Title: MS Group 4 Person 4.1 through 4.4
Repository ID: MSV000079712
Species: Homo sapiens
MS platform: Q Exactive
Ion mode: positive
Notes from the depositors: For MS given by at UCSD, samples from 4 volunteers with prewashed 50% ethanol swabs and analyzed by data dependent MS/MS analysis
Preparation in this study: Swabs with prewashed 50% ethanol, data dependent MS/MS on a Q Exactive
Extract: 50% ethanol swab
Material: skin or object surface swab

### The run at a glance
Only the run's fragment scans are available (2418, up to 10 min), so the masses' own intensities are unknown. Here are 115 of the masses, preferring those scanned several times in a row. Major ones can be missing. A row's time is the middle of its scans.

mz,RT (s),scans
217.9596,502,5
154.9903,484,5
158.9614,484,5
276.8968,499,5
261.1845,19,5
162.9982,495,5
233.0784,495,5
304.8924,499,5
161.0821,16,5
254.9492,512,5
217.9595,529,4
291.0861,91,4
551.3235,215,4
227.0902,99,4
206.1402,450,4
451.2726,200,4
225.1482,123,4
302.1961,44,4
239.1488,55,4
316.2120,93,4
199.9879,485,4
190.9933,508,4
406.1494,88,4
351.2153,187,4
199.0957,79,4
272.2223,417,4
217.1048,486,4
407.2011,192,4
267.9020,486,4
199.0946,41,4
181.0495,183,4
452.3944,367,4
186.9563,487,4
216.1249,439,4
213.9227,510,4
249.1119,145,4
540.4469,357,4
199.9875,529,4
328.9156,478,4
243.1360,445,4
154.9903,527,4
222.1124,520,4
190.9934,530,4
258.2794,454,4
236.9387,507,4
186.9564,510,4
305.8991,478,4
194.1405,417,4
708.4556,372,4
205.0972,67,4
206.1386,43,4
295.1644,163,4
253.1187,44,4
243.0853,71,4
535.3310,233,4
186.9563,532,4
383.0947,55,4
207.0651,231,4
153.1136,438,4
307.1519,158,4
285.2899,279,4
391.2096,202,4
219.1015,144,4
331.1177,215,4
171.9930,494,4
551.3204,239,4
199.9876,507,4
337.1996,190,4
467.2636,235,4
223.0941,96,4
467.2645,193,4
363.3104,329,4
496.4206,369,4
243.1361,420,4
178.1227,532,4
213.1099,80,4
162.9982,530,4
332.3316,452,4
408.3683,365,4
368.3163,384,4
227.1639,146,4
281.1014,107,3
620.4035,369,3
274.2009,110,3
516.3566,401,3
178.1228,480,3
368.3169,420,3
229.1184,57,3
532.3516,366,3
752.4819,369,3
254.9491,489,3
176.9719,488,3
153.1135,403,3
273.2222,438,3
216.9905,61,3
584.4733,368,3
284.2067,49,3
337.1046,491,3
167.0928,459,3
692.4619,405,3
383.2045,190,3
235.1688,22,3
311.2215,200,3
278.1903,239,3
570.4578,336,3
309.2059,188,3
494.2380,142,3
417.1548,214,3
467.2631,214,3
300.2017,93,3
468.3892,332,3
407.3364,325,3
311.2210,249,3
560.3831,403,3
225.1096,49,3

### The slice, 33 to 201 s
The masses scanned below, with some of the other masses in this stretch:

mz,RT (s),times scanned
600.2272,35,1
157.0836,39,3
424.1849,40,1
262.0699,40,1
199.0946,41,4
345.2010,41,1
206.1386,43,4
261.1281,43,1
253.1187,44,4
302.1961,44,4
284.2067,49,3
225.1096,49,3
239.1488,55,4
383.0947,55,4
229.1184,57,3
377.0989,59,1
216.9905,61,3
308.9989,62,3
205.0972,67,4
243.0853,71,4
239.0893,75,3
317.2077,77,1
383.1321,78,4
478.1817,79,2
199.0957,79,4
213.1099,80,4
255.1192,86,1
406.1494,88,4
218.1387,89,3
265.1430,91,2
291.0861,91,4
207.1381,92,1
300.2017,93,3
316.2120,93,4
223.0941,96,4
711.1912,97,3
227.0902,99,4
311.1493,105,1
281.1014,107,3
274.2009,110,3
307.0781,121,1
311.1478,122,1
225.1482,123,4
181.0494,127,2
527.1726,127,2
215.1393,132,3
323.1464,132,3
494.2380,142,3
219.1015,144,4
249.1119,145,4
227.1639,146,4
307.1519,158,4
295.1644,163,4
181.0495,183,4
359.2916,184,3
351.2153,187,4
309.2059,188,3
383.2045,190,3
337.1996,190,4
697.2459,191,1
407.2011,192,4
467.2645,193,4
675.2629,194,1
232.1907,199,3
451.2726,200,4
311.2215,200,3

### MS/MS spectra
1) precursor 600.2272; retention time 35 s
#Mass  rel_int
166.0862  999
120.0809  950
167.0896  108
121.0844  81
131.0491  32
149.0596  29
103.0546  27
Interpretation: Small ions: 120.0809 C8H10N+. Commonly read as 120.0809 (phenylalanine immonium), though other structures fit. No confident formula. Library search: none.

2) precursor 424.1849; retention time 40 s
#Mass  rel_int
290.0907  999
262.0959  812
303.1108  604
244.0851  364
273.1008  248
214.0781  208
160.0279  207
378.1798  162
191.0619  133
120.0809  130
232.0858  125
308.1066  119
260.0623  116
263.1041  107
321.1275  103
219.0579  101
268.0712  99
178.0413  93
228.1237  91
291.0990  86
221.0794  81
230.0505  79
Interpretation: Mass differences fit CH2O2 to 378.1798. Small ions: 120.0809 C8H10N+. No confident formula. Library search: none.

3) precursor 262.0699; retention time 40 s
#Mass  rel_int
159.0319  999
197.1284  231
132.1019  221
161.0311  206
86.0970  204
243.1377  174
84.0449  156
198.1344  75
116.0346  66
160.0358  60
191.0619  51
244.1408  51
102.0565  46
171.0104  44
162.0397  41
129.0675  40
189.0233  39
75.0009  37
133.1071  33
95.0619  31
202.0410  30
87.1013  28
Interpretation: Likely metal adduct ion. Confidence 0.51.

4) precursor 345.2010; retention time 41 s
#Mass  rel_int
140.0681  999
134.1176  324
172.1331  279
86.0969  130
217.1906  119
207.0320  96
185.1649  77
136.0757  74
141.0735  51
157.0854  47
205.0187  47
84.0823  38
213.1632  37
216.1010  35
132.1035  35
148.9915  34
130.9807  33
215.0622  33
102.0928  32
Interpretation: Small ions: 172.1331 C9H18NO2+, 136.0757 C8H10NO+, 134.1176 C6H16NO2+, 86.0969 C5H12N+. No confident formula. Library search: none.

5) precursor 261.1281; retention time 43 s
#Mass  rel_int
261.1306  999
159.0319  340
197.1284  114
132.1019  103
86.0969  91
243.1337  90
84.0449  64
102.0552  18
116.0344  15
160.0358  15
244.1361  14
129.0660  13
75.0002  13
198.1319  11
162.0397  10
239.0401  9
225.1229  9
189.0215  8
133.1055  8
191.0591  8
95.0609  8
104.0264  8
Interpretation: Small ions: 132.1019 C6H14NO2+, 102.0552 C4H8NO2+, 86.0969 C5H12N+, 84.0449 C4H6NO+. Commonly read as 86.0969 (leucine or isoleucine immonium), 84.0449 (glutamate or glutamine fragment), though other structures fit. No confident formula. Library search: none.

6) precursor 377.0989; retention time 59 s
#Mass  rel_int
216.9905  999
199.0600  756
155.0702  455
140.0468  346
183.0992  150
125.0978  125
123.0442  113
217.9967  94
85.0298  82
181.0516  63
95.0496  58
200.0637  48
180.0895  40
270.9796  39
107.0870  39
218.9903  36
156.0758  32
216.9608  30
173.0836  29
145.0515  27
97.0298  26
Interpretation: Small ions: 155.0702 C8H11O3+, 123.0442 C7H7O2+, 95.0496 C6H7O+. No confident formula. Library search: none.

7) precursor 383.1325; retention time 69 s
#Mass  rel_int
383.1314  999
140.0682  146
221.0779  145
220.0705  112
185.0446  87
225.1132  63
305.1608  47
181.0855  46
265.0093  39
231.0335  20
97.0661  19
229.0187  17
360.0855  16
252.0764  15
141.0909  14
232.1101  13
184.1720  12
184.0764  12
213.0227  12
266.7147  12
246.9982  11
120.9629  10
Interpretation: Fragment formulas: 221.0779 C10H14NaO4+, 185.0446 C8H9O5+. Ion formula probably C16H24NaO9+. Confidence 0.76.

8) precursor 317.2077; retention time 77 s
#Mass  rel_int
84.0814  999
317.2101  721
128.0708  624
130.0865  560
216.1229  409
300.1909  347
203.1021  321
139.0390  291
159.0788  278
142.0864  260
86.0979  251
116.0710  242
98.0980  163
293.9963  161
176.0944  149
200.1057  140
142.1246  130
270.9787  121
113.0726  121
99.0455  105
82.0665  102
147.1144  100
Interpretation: Small ions: 142.0864 C7H12NO2+, 139.0390 C7H7O3+, 130.0865 C6H12NO2+, 128.0708 C6H10NO2+, 84.0814 C5H10N+. Commonly read as 84.0814 (lysine or pipecolate immonium), though other structures fit. No confident formula. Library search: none.

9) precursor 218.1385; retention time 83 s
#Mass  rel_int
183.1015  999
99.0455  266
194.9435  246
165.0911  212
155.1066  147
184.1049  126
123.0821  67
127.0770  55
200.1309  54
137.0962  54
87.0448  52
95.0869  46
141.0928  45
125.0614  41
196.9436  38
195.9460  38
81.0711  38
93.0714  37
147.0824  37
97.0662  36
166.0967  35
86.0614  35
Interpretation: Mass differences fit H2O + NH3 to 183.1015. C10H20NO4+; most likely C10H16O4 as [M+NH4]+. No structure assigned. This scan alone may not settle the call. Confidence 0.92.
Candidates for C10H16O4 [M+NH4]+, with the chance of each: 6,9-dioxo-decanoic acid, CC(=O)CCC(=O)CCCCC(=O)O 0.21; none of these 0.79

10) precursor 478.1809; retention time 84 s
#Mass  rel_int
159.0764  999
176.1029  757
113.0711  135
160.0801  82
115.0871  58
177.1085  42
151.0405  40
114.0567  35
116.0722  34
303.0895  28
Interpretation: Small ions: 159.0764 C6H11N2O3+, 115.0871 C5H11N2O+, 113.0711 C5H9N2O+. No confident formula. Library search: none.

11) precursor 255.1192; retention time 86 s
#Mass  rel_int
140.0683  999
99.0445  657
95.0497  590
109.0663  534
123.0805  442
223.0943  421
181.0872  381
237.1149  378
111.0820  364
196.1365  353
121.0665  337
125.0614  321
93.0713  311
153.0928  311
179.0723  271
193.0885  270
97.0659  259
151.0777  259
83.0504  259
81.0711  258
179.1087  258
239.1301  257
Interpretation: Mass differences fit CH4O to 223.0943. Small ions: 99.0445 C5H7O2+. No confident formula. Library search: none.

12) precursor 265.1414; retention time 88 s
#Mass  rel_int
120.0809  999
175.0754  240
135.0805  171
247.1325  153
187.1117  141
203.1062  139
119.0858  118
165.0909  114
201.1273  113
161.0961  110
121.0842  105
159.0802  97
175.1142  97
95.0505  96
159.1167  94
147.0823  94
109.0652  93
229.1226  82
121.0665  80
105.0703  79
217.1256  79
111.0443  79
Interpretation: Small ions: 159.1167 C12H15+, 120.0809 C8H10N+, 111.0443 C6H7O2+, 109.0652 C7H9O+. Commonly read as 120.0809 (phenylalanine immonium), though other structures fit. No confident formula. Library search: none.

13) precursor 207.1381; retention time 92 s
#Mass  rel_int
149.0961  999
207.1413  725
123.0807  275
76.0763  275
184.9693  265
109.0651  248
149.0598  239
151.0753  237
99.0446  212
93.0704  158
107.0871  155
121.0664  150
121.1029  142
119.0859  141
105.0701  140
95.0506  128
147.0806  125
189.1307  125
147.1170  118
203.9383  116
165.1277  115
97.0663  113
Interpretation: Mass differences fit C2H2O to 165.1277, C4H8 to 151.0753, C2H4O2 to 147.1170. Small ions: 149.0961 C10H13O+, 123.0807 C8H11O+, 109.0651 C7H9O+, 99.0446 C5H7O2+, 93.0704 C7H9+. No confident formula. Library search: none.

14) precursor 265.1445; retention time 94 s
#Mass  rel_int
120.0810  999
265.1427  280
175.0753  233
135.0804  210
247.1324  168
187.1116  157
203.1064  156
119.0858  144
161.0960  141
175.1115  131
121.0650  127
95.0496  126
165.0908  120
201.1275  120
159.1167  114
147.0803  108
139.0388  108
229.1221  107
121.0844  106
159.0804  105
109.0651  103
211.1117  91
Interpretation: Mass differences fit C6H10O4 to 119.0858. Small ions: 135.0804 C9H11O+, 121.0650 C8H9O+, 120.0810 C8H10N+, 119.0858 C9H11+, 95.0496 C6H7O+. Commonly read as 120.0810 (phenylalanine immonium), though other structures fit. No confident formula. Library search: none.

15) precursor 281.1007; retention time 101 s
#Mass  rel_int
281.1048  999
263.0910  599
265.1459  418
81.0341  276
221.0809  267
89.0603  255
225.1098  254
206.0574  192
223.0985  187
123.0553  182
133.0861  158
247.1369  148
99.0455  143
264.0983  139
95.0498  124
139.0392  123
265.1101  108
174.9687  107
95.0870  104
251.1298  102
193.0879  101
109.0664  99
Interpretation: Mass differences fit H2O to 263.0910, C2H4O2 to 221.0809. Ion formula probably C14H17O6+. This scan alone may not settle the call.

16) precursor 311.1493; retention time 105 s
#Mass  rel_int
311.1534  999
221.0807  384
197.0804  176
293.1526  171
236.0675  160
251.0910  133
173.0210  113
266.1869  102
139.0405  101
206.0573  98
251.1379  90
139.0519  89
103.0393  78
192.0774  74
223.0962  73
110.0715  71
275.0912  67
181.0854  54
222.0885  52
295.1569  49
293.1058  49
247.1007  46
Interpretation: Small ions: 110.0715 C5H8N3+, 103.0393 C4H7O3+. Commonly read as 110.0715 (histidine immonium), though other structures fit. No confident formula. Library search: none.

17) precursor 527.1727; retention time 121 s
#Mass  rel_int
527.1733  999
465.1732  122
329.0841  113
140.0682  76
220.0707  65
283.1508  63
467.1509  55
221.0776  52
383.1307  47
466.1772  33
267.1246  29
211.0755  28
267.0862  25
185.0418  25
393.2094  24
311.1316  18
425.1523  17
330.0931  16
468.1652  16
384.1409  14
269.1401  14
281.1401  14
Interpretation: Mass differences fit C2H4O2 to 467.1509. C22H32NaO13+; most likely C22H32O13 as [M+Na]+. No structure assigned. Confidence 0.77.
Candidates for C22H32O13 [M+Na]+, with the chance of each: COc1cc(CC(O)CO)ccc1OC1OC(COC(=O)CC(C)(O)CC(=O)O)C(O)C(O)C1O (in silico) 0.10; none of these 0.90

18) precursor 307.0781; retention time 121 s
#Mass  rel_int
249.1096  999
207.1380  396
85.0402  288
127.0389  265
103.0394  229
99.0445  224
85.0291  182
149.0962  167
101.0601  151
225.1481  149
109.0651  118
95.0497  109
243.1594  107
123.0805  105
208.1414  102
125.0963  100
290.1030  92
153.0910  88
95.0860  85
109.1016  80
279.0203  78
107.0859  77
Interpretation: Small ions: 127.0389 C6H7O3+, 103.0394 C4H7O3+, 99.0445 C5H7O2+, 85.0402 C3H5N2O+, 85.0291 C4H5O2+. No confident formula. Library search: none.

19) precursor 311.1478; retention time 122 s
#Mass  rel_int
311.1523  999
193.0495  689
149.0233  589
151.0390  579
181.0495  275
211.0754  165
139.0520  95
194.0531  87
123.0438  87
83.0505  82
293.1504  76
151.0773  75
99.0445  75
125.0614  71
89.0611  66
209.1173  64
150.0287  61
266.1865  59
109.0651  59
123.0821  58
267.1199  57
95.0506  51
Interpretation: Small ions: 123.0438 C7H7O2+, 109.0651 C7H9O+, 99.0445 C5H7O2+. Candidate ion formulas, none certain: C16H23O6+ 0.16. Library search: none.

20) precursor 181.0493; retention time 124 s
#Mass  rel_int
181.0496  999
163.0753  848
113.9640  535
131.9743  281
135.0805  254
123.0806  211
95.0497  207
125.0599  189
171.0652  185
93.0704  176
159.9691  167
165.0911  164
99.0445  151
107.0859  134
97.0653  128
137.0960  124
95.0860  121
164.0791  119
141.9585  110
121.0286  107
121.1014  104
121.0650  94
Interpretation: Mass differences fit C2H4O2 to 121.0286, C3H2O3 to 95.0497. Composition C9H9O4+; not identified further. Much of the strong signal is not assigned to this ion.

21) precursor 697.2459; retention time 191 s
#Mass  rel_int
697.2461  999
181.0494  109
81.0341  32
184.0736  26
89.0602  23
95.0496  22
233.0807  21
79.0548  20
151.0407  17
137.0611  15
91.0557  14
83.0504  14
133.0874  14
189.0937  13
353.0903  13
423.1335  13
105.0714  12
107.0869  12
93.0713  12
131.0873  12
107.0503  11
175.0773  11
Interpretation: [M+Na]+ of C34H42O14; a weak lead is COc1cc(CC(CO)C(CO)Cc2ccc(OC3OC(COC(=O)c4ccc(O)c(OC)c4)C(O)C(O)C3O)c(OC)c2)ccc1O or something close to it. Another ion of the same compound would help confirm this. Confidence 0.52.

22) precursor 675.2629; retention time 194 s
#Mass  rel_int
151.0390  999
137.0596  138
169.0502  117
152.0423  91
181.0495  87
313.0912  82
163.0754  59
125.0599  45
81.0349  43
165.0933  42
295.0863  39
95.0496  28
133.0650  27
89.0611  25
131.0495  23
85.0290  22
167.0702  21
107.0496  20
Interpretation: Comes out with scan 21, and together they fit one molecule, C34H42O14, as [M+Na]+ there and [M+H]+ here. [M+H]+ of C34H42O14; a weak lead is COc1cc(CC(CO)C(CO)Cc2ccc(OC3OC(COC(=O)c4ccc(O)c(OC)c4)C(O)C(O)C3O)c(OC)c2)ccc1O or something close to it. Confidence 0.52.
Candidates for C34H42O14 [M+H]+, with the chance of each: COc1cc(CC(CO)C(CO)Cc2ccc(OC3OC(COC(=O)c4ccc(O)c(OC)c4)C(O)C(O)C3O)c(OC)c2)ccc1O 0.41; none of these 0.59

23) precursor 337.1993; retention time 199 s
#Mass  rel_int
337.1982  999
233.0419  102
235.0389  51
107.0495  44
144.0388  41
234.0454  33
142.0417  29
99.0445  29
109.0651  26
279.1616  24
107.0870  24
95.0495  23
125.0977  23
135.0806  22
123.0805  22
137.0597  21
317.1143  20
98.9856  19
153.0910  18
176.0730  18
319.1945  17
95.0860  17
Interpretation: Small ions: 135.0806 C9H11O+, 109.0651 C7H9O+, 107.0495 C7H7O+, 99.0445 C5H7O2+, 95.0495 C6H7O+. No confident formula. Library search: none.

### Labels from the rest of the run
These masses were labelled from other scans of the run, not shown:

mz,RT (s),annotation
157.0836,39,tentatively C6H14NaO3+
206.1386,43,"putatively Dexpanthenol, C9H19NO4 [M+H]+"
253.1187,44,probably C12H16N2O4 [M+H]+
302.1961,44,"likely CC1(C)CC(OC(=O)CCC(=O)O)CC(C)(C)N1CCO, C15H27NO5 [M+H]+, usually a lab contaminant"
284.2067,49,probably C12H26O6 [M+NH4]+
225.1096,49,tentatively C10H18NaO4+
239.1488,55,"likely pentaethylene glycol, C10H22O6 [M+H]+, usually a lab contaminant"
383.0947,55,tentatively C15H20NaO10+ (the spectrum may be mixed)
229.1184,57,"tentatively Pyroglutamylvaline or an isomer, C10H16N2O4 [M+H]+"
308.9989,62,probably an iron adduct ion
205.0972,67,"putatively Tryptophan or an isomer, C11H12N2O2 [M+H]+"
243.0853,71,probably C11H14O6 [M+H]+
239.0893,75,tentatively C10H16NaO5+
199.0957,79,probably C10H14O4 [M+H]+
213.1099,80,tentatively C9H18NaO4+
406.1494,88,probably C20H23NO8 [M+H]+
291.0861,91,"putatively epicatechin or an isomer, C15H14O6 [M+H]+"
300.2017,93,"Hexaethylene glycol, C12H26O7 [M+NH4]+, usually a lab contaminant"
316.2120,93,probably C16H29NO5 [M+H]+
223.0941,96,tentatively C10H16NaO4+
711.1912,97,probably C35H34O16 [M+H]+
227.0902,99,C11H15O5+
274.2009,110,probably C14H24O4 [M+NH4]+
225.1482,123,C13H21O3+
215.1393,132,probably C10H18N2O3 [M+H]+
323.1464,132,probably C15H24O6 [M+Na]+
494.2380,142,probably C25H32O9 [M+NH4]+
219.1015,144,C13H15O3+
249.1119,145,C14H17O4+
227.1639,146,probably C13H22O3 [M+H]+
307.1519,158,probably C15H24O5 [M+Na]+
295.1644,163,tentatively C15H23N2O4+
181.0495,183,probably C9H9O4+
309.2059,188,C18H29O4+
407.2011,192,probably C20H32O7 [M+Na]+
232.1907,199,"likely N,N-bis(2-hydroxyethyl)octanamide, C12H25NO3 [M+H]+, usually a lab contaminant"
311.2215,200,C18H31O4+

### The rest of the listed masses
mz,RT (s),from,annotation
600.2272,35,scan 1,unknown
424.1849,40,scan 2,unknown
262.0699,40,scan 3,probably a metal adduct ion
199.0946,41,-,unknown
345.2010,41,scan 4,unknown
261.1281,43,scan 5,unknown
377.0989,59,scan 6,unknown
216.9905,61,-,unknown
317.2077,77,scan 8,unknown
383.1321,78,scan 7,tentatively C16H24NaO9+
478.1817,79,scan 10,unknown
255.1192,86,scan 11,unknown
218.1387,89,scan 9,probably C10H16O4 [M+NH4]+
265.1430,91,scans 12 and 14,unknown
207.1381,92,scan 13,unknown
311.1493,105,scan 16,unknown
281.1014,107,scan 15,tentatively C14H17O6+
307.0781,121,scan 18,unknown
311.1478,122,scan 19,unknown
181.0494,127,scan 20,probably C9H9O4+ (the spectrum may be mixed)
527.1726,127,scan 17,probably C22H32O13 [M+Na]+
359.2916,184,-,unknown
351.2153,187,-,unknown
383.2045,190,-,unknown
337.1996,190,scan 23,unknown
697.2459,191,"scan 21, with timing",probably [M+Na]+ of the molecule that gives 675.2629 (C34H42O14)
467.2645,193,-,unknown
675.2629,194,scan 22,"tentatively COc1cc(CC(CO)C(CO)Cc2ccc(OC3OC(COC(=O)c4ccc(O)c(OC)c4)C(O)C(O)C3O)c(OC)c2)ccc1O or an isomer, C34H42O14 [M+H]+"
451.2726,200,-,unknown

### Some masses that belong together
- At 194 s, 2 masses probably come from one molecule, tentatively COc1cc(CC(CO)C(CO)Cc2ccc(OC3OC(COC(=O)c4ccc(O)c(OC)c4)C(O)C(O)C3O)c(OC)c2)ccc1O or an isomer (C34H42O14): 675.2629 [M+H]+ and 697.2459 [M+Na]+.